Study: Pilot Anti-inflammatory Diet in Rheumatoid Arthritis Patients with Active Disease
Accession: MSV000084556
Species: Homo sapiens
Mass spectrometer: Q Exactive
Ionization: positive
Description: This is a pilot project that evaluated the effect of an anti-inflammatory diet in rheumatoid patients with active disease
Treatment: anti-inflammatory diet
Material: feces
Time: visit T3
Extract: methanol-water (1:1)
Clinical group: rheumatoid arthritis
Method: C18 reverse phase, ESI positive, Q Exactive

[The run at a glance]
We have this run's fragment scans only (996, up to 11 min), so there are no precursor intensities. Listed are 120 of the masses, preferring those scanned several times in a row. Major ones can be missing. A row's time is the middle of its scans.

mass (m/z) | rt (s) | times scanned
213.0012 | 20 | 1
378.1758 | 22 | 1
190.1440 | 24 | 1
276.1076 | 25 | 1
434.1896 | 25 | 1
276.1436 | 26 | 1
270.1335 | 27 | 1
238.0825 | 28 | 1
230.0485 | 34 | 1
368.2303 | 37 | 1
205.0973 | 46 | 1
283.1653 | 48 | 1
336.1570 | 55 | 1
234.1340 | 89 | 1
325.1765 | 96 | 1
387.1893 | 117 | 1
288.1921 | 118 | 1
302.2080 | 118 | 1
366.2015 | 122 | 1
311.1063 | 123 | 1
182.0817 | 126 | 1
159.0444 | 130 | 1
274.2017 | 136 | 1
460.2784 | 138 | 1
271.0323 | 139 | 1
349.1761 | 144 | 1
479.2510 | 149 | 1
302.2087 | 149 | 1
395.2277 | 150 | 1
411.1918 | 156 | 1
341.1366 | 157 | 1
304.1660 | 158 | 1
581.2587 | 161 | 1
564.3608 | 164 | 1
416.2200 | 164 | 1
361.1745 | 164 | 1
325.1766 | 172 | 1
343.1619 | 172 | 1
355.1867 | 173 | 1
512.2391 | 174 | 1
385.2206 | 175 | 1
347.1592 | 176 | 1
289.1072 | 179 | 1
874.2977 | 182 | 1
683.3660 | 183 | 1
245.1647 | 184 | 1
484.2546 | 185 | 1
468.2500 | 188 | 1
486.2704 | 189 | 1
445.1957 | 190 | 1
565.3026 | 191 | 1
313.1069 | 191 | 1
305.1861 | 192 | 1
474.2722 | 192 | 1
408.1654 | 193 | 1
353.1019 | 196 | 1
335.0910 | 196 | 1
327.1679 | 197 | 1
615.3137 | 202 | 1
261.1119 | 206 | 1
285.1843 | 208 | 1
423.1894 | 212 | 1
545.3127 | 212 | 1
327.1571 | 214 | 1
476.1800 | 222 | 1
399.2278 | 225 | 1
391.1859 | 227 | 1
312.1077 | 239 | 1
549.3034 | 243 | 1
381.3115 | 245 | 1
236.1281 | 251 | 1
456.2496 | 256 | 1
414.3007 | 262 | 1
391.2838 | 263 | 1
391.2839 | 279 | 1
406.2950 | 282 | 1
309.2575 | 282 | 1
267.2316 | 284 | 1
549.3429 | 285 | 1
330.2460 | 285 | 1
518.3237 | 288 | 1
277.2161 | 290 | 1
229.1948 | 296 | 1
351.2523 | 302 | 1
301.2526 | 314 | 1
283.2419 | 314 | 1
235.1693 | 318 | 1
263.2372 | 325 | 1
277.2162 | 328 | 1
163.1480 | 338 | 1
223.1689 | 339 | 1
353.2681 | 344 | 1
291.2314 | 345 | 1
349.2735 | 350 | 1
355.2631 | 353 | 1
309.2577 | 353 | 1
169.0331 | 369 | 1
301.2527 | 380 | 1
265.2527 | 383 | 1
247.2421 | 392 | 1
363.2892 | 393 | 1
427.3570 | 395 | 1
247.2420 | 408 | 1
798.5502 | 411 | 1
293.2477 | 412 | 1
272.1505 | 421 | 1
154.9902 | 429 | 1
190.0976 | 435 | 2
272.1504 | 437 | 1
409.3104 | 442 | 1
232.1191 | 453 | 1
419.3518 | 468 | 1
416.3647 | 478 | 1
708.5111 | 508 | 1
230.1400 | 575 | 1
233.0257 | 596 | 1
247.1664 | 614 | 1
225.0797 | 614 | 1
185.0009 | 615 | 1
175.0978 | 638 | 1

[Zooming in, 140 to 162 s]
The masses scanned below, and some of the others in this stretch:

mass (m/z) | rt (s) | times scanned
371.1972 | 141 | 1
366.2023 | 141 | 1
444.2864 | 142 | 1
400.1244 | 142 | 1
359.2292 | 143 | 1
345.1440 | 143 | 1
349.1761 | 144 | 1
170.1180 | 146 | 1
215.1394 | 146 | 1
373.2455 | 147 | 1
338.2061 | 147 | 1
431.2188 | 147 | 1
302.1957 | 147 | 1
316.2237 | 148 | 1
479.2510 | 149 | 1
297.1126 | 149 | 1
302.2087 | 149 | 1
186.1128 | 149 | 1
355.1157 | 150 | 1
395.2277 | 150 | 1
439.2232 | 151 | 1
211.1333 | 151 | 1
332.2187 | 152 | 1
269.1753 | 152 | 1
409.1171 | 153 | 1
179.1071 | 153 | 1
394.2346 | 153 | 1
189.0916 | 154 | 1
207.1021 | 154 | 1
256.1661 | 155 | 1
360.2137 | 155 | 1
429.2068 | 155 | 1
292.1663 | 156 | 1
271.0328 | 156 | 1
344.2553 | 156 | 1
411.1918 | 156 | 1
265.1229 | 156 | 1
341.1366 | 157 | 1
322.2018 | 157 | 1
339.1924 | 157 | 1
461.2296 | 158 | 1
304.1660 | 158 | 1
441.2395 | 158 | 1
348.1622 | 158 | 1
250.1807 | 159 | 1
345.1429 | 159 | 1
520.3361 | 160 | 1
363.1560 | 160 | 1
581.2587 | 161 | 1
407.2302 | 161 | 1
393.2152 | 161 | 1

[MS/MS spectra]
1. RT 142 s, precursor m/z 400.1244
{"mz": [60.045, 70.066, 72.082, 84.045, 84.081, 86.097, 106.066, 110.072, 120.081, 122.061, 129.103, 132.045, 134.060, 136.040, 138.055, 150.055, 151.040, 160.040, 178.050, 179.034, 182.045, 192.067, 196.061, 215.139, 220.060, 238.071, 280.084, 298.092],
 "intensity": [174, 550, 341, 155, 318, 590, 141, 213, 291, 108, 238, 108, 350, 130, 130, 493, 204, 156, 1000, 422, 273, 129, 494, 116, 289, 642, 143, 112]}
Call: Best ion formula, uncertain: C17H22NO10+. Confidence 0.63.
Peaks: 60.045 C2H6NO+; 70.066 C4H8N+; 72.082 C4H10N+; 84.045 C4H6NO+; 84.081 C5H10N+; 86.097 C5H12N+; 106.066 C7H8N+; 120.081 C8H10N+; 122.061 C7H8NO+; 132.045 C8H6NO+; 134.060 C8H8NO+; 136.040 C7H6NO2+; 138.055 C7H8NO2+; 150.055 C8H8NO2+; 151.040 C8H7O3+; 160.040 C9H6NO2+; 178.050 C9H8NO3+; 179.034 C9H7O4+; 182.045 C8H8NO4+; 192.067 C10H10NO3+; 196.061 C9H10NO4+; 220.060 C11H10NO4+; 238.071 C11H12NO5+; 280.084 C13H14NO6+; 298.092 C13H16NO7+

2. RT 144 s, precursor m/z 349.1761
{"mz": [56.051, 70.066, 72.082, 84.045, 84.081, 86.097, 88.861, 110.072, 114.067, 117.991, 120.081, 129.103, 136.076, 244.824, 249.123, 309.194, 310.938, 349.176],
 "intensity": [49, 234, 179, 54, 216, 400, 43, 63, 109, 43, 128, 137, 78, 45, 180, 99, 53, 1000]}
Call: Best ion formula, uncertain: C18H25N2O5+. Another ion of the same compound would help confirm this. Confidence 0.85.
Peaks: 56.051 C3H6N+; 70.066 C4H8N+; 72.082 C4H10N+; 84.045 C4H6NO+; 84.081 C5H10N+; 86.097 C5H12N+; 120.081 C8H10N+; 129.103 C6H13N2O+; 136.076 C8H10NO+; 249.123 C13H17N2O3+; 349.176 C18H25N2O5+ (precursor)

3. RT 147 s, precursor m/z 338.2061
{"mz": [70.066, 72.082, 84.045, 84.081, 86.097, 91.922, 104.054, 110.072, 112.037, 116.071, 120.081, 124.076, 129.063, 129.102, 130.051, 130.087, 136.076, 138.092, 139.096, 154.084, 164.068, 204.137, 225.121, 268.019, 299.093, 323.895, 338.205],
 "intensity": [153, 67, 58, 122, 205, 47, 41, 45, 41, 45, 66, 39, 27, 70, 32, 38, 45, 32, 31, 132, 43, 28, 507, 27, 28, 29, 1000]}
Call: C15H29N3NaO4+; most likely C15H29N3O4 as [M+Na]+. No structure assigned. Confidence 0.96.
Peaks: 70.066 C4H8N+; 72.082 C4H10N+; 84.045 C4H6NO+; 84.081 C5H10N+; 86.097 C5H12N+; 110.072 C5H8N3+; 112.037 C3H7NNaO2+; 116.071 C5H10NO2+; 120.081 C8H10N+; 124.076 C7H10NO+; 129.063 C3H10N2NaO2+; 129.102 C6H13N2O+; 130.051 C5H8NO3+; 130.087 C6H12NO2+; 136.076 C8H10NO+; 138.092 C8H12NO+; 154.084 C6H13NNaO2+; 164.068 C7H11NNaO2+; 204.137 C11H19NNaO+; 225.121 C9H18N2NaO3+; 338.205 C15H29N3NaO4+ (precursor)

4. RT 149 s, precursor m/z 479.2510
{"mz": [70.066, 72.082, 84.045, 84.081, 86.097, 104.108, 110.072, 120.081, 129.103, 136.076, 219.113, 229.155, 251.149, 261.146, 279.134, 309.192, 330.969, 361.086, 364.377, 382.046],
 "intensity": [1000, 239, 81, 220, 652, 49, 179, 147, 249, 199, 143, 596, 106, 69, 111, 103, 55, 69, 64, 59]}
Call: C23H35N4O7+; most likely C23H34N4O7 as [M+H]+. No structure assigned. Confidence 0.97.
Possible structures for C23H34N4O7 [M+H]+ (probability): CCC(C)C(NC(=O)C1CCCN1C(=O)C(Cc1ccc(O)cc1)NC(=O)C(N)CO)C(=O)O (in silico) (0.08); CC(C)CC(NC(=O)C1CCCN1C(=O)C(Cc1ccc(O)cc1)NC(=O)C(N)CO)C(=O)O (in silico) (0.03); other (0.89)
Peaks: 70.066 C4H8N+; 72.082 C4H10N+; 84.045 C4H6NO+; 84.081 C5H10N+; 86.097 C5H12N+; 104.108 C5H14NO+; 110.072 C5H8N3+; 120.081 C8H10N+; 129.103 C6H13N2O+; 136.076 C8H10NO+; 219.113 C12H15N2O2+; 229.155 C11H21N2O3+; 251.149 C11H23O6+; 261.146 C11H21N2O5+; 279.134 C14H19N2O4+

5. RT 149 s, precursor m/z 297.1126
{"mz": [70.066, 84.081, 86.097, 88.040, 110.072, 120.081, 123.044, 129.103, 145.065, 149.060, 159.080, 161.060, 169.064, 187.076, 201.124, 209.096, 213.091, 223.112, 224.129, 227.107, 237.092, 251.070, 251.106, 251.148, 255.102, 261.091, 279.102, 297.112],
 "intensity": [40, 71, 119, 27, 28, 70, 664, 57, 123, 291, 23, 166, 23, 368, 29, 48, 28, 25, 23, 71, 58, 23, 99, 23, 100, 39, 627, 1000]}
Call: Mass differences fit H2O to 279.102, C2H2O to 255.102. By mass alone: 129.103 C6H13N2O+, 123.044 C7H7O2+, 120.081 C8H10N+, 86.097 C5H12N+, 84.081 C5H10N+, 70.066 C4H8N+. Often a marker: 86.097 (leucine or isoleucine immonium); isomers are possible. Formula: undetermined. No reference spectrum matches.

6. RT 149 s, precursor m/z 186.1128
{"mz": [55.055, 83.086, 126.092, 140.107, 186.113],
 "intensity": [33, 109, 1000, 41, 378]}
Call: Ion formula C9H16NO3+; adduct and structure open. Confidence 0.99.
Peaks: 83.086 C6H11+; 126.092 C7H12NO+; 140.107 C8H14NO+; 186.113 C9H16NO3+ (precursor)

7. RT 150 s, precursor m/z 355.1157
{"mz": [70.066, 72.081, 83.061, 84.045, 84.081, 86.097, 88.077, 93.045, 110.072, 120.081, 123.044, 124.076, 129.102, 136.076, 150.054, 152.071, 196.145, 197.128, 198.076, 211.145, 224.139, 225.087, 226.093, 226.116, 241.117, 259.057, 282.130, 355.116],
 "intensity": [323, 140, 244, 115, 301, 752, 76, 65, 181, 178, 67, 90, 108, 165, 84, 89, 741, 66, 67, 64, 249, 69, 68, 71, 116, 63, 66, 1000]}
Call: By mass alone: 152.071 C8H10NO2+, 123.044 C7H7O2+, 120.081 C8H10N+, 93.045 C5H5N2+, 88.077 C4H10NO+, 86.097 C5H12N+, 84.081 C5H10N+, 84.045 C4H6NO+, 83.061 C4H7N2+, 72.081 C4H10N+, 70.066 C4H8N+. Often a marker: 120.081 (phenylalanine immonium), 86.097 (leucine or isoleucine immonium), 84.081 (lysine or pipecolate immonium); isomers are possible. Formula: undetermined. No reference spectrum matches.

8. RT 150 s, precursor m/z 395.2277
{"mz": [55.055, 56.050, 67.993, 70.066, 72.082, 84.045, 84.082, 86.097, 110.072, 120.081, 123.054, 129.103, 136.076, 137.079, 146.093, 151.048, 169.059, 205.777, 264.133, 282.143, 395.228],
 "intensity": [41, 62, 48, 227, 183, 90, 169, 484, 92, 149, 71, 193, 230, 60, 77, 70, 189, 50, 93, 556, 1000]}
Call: Best ion formula, uncertain: C17H32N4NaO5+. Confidence 0.69.
Peaks: 55.055 C4H7+; 56.050 C3H6N+; 70.066 C4H8N+; 72.082 C4H10N+; 84.045 C4H6NO+; 84.082 C5H10N+; 86.097 C5H12N+; 110.072 C5H8N3+; 120.081 C8H10N+; 123.054 C4H8N2NaO+; 129.103 C6H13N2O+; 136.076 C8H10NO+; 146.093 C5H12N3O2+; 151.048 C5H8N2NaO2+; 169.059 C5H10N2NaO3+; 264.133 C11H19N3NaO3+; 282.143 C11H21N3NaO4+; 395.228 C17H32N4NaO5+ (precursor)

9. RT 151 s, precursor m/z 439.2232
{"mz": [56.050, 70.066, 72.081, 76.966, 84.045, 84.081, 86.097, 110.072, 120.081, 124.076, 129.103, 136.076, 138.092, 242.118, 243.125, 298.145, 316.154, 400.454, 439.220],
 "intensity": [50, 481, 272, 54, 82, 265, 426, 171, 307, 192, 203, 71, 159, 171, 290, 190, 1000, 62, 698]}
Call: Ranked ion formulas (unconfirmed): C25H31N2O5+ 0.82. Top candidate: [M+H]+ of C25H30N2O5. Assuming C25H31N2O5+: assigned product ions: 316.154 C18H22NO4+, 298.145 C18H20NO3+, 242.118 C15H16NO2+, 138.092 C8H12NO+, 136.076 C8H10NO+, 129.103 C6H13N2O+, 124.076 C7H10NO+, 120.081 C8H10N+, 86.097 C5H12N+, 84.081 C5H10N+, 84.045 C4H6NO+, 72.081 C4H10N+, 70.066 C4H8N+, 56.050 C3H6N+. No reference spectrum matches.

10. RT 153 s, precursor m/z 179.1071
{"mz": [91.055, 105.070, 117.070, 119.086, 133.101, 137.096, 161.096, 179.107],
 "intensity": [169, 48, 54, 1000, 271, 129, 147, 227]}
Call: Level 3: related to the [M+H-H2O]+ ion of 3-hydroxy-4,6-nonadienoic acid, CCC=CC=CC(O)CC(=O)O, with +C2H2 (+26.0157 Da). That gives C11H15O2+. Suggests C2H2 more (two carbons and a double bond). The formula is firmer than the structure.
Peaks: 91.055 C7H7+; 105.070 C8H9+; 117.070 C9H9+; 119.086 C9H11+; 133.101 C10H13+; 137.096 C9H13O+; 161.096 C11H13O+; 179.107 C11H15O2+ (precursor)

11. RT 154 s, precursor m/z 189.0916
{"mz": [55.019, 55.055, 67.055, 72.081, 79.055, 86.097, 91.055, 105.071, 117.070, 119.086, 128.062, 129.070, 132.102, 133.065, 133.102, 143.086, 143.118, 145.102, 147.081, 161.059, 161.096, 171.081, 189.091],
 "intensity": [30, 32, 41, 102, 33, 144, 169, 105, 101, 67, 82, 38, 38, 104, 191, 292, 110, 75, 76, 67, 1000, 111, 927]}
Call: Precursor ion composition C12H13O2+; no structure assigned.
Peaks: 67.055 C5H7+; 91.055 C7H7+; 105.071 C8H9+; 117.070 C9H9+; 119.086 C9H11+; 133.065 C9H9O+; 133.102 C10H13+; 143.086 C11H11+; 145.102 C11H13+; 147.081 C10H11O+; 161.059 C10H9O2+; 161.096 C11H13O+; 171.081 C12H11O+; 189.091 C12H13O2+ (precursor)

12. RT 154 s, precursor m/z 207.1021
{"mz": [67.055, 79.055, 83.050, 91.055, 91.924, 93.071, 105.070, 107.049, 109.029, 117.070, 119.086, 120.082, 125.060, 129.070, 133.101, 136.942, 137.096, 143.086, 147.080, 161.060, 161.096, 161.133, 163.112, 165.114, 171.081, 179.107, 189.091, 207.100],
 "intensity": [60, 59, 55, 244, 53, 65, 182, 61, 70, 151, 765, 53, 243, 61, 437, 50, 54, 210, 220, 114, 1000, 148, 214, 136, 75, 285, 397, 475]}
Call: Ion formula C12H15O3+; adduct and structure open. Confidence 1.00.
Peaks: 67.055 C5H7+; 79.055 C6H7+; 83.050 C5H7O+; 91.055 C7H7+; 93.071 C7H9+; 105.070 C8H9+; 107.049 C7H7O+; 109.029 C6H5O2+; 117.070 C9H9+; 119.086 C9H11+; 125.060 C7H9O2+; 129.070 C10H9+; 133.101 C10H13+; 137.096 C9H13O+; 143.086 C11H11+; 147.080 C10H11O+; 161.060 C10H9O2+; 161.096 C11H13O+; 163.112 C11H15O+; 171.081 C12H11O+; 179.107 C11H15O2+; 189.091 C12H13O2+; 207.100 C12H15O3+ (precursor)

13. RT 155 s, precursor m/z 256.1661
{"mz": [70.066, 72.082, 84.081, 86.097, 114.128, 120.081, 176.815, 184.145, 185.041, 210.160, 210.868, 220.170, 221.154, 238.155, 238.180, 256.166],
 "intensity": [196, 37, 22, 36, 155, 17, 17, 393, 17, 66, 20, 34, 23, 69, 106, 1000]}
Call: Best ion formula, uncertain: C12H22N3O3+. Confidence 0.75.
Peaks: 70.066 C4H8N+; 72.082 C4H10N+; 84.081 C5H10N+; 86.097 C5H12N+; 114.128 C7H16N+; 120.081 C8H10N+; 184.145 C9H18N3O+; 210.160 C11H20N3O+; 238.155 C12H20N3O2+; 256.166 C12H22N3O3+ (precursor)

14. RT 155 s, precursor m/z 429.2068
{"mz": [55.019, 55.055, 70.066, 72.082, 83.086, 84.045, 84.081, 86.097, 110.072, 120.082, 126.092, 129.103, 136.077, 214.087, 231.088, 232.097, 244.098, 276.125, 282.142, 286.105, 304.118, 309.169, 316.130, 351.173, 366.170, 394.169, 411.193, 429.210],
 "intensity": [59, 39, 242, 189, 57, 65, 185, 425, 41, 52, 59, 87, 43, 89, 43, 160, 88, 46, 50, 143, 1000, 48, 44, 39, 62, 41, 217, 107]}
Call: By mass alone: 129.103 C6H13N2O+, 126.092 C7H12NO+, 120.082 C8H10N+, 86.097 C5H12N+, 84.081 C5H10N+, 83.086 C6H11+, 72.082 C4H10N+, 70.066 C4H8N+. Often a marker: 86.097 (leucine or isoleucine immonium), 84.081 (lysine or pipecolate immonium), 70.066 (proline immonium); isomers are possible. Formula: undetermined. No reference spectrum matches.

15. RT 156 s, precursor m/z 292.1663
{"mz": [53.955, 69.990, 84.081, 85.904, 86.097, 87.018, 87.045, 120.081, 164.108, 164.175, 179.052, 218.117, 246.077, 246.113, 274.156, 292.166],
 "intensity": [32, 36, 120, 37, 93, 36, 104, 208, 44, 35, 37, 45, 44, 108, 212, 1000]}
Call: Best ion formula, uncertain: C15H22N3O3+. This scan alone may not settle the call. Confidence 0.82.
Peaks: 84.081 C5H10N+; 86.097 C5H12N+; 87.018 C2H3N2O2+; 87.045 C4H7O2+; 120.081 C8H10N+; 164.108 C10H14NO+; 246.113 C14H16NO3+; 274.156 C15H20N3O2+; 292.166 C15H22N3O3+ (precursor)

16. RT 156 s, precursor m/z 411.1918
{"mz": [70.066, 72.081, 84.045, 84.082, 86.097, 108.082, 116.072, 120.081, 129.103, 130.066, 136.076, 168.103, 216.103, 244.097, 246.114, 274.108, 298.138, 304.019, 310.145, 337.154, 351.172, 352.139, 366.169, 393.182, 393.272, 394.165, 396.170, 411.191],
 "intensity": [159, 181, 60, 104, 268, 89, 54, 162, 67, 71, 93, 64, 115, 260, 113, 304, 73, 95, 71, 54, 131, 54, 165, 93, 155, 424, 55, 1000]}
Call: Ion formula C23H27N2O5+; adduct and structure open. Confidence 0.97.
Peaks: 70.066 C4H8N+; 72.081 C4H10N+; 84.045 C4H6NO+; 84.082 C5H10N+; 86.097 C5H12N+; 108.082 C7H10N+; 116.072 C5H10NO2+; 120.081 C8H10N+; 129.103 C6H13N2O+; 130.066 C9H8N+; 136.076 C8H10NO+; 168.103 C9H14NO2+; 216.103 C13H14NO2+; 244.097 C14H14NO3+; 246.114 C14H16NO3+; 274.108 C15H16NO4+; 310.145 C19H20NO3+; 337.154 C20H21N2O3+; 351.172 C21H23N2O3+; 366.169 C22H24NO4+; 393.182 C23H25N2O4+; 394.165 C23H24NO5+; 411.191 C23H27N2O5+ (precursor)

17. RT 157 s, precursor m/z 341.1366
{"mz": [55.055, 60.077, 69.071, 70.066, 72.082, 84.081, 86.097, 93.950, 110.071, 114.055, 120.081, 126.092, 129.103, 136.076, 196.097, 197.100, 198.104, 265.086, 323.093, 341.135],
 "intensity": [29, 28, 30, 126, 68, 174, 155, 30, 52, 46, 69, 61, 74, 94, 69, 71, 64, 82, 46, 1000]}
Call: By mass alone: 136.076 C8H10NO+, 129.103 C6H13N2O+, 126.092 C7H12NO+, 120.081 C8H10N+, 114.055 C5H8NO2+, 110.071 C5H8N3+, 86.097 C5H12N+, 84.081 C5H10N+, 72.082 C4H10N+, 70.066 C4H8N+, 69.071 C5H9+, 55.055 C4H7+. Often a marker: 136.076 (tyrosine immonium), 120.081 (phenylalanine immonium), 110.071 (histidine immonium); isomers are possible. Formula: undetermined. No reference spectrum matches.

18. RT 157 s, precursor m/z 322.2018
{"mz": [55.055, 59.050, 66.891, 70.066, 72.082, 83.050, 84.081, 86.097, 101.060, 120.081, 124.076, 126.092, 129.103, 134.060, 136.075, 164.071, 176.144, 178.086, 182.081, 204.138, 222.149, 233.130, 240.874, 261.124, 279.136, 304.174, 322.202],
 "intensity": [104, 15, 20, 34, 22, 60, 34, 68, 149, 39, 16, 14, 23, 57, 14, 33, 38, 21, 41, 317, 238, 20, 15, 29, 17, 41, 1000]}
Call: Ion formula C18H28NO4+; adduct and structure open. Confidence 1.00.
Peaks: 55.055 C4H7+; 59.050 C3H7O+; 70.066 C4H8N+; 72.082 C4H10N+; 83.050 C5H7O+; 84.081 C5H10N+; 86.097 C5H12N+; 101.060 C5H9O2+; 120.081 C8H10N+; 124.076 C7H10NO+; 126.092 C7H12NO+; 134.060 C8H8NO+; 164.071 C9H10NO2+; 176.144 C12H18N+; 178.086 C10H12NO2+; 182.081 C9H12NO3+; 204.138 C13H18NO+; 222.149 C13H20NO2+; 322.202 C18H28NO4+ (precursor)

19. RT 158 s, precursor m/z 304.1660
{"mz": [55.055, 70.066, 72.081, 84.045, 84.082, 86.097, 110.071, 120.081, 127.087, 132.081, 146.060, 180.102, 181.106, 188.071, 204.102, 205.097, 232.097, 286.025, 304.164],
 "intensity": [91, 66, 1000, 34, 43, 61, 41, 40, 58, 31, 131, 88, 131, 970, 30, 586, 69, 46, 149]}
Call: Neutral formula C16H21N3O3 ([M+H]+); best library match Val-trp, SMILES CC(C)C(N)C(=O)NC(Cc1c[nH]c2ccccc12)C(=O)O.
Peaks: 55.055 C4H7+; 70.066 C4H8N+; 72.081 C4H10N+ valine immonium; 84.045 C4H6NO+; 84.082 C5H10N+; 86.097 C5H12N+; 110.071 C5H8N3+; 120.081 C8H10N+; 127.087 C6H11N2O+; 132.081 C9H10N+; 146.060 C9H8NO+; 180.102 C10H14NO2+; 188.071 C11H10NO2+; 205.097 C11H13N2O2+; 304.164 C16H22N3O3+ (precursor)

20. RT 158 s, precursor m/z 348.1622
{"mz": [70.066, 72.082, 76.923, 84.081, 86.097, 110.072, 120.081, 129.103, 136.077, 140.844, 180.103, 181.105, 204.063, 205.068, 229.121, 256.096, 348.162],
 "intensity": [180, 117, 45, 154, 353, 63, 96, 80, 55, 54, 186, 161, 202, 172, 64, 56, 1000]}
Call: By mass alone: 136.077 C8H10NO+, 129.103 C6H13N2O+, 120.081 C8H10N+, 110.072 C5H8N3+, 86.097 C5H12N+, 84.081 C5H10N+, 72.082 C4H10N+, 70.066 C4H8N+. Often a marker: 136.077 (tyrosine immonium), 120.081 (phenylalanine immonium), 110.072 (histidine immonium); isomers are possible. Formula: undetermined. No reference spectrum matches.

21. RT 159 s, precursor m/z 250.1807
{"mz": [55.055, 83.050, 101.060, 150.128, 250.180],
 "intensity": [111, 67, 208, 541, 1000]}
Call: Ion formula C15H24NO2+; adduct and structure open. Confidence 1.00.
Peaks: 55.055 C4H7+; 83.050 C5H7O+; 101.060 C5H9O2+; 150.128 C10H16N+; 250.180 C15H24NO2+ (precursor)

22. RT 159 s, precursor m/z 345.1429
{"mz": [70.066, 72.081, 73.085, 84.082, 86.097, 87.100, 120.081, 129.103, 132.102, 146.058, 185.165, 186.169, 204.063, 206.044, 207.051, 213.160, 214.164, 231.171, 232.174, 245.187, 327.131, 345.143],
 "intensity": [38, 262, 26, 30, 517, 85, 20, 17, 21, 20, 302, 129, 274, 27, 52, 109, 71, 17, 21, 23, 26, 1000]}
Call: By mass alone: 86.097 C5H12N+, 84.082 C5H10N+, 72.081 C4H10N+, 70.066 C4H8N+. Often a marker: 86.097 (leucine or isoleucine immonium); isomers are possible. Formula: undetermined. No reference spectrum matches.

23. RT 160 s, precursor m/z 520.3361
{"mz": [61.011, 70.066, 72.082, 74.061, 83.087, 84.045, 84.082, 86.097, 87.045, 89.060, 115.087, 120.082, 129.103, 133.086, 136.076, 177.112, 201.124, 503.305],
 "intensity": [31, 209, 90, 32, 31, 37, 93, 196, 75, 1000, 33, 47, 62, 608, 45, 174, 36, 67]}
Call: Best ion formula, uncertain: C22H50NO12+. Confidence 0.79.
Peaks: 87.045 C4H7O2+; 89.060 C4H9O2+; 133.086 C6H13O3+; 177.112 C8H17O4+; 503.305 C22H47O12+

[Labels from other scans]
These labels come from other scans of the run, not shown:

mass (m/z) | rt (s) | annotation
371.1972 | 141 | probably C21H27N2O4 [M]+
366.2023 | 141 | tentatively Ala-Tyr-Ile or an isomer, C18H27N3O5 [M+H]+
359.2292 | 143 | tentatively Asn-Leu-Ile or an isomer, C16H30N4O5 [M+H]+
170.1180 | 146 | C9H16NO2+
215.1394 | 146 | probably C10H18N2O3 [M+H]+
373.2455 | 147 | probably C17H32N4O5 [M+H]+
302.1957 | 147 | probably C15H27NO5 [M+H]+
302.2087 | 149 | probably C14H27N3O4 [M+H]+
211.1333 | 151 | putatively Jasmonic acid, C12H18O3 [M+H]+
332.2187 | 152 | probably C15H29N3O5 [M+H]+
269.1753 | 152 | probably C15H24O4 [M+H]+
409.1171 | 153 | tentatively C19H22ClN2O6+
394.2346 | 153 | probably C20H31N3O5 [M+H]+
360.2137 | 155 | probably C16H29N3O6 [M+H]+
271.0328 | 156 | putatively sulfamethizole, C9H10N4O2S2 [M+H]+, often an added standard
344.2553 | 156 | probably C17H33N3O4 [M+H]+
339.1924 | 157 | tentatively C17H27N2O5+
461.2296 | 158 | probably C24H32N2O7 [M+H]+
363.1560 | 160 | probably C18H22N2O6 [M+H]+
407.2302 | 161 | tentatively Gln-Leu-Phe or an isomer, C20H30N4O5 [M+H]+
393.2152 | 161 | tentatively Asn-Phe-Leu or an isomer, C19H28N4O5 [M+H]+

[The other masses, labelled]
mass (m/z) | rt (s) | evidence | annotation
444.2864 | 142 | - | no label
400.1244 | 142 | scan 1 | tentatively C17H22NO10+
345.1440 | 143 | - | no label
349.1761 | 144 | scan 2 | tentatively C18H25N2O5+
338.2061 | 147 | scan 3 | probably C15H29N3O4 [M+Na]+
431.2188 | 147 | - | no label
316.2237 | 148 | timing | probably [M+H]+ of the molecule that gives 338.2061 (C15H29N3O4)
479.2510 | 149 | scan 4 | probably C23H34N4O7 [M+H]+
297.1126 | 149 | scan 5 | no label
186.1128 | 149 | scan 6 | C9H16NO3+
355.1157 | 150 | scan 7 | no label
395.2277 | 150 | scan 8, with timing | probably [M+Na]+ of the molecule that gives 373.2455 (C17H32N4O5)
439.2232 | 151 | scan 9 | no label
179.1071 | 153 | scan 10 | C11H15O2+
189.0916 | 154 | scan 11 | C12H13O2+
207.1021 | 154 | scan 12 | C12H15O3+
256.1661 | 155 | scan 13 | tentatively C12H22N3O3+
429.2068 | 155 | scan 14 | no label
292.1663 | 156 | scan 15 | tentatively C15H22N3O3+
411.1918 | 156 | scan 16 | C23H27N2O5+
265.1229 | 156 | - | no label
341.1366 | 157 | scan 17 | no label
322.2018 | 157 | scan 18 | C18H28NO4+
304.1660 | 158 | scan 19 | putatively Val-trp, C16H21N3O3 [M+H]+
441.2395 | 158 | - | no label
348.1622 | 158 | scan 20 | no label
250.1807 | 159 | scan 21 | C15H24NO2+
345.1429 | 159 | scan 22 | no label
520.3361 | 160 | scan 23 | tentatively C22H50NO12+
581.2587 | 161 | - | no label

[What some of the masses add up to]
- At 147 s, 2 masses probably come from one molecule, C17H32N4O5: 373.2455 [M+H]+ and 395.2277 [M+Na]+.
- At 147 s, 2 masses probably come from one molecule, C15H29N3O4: 338.2061 [M+Na]+ and 316.2237 [M+H]+.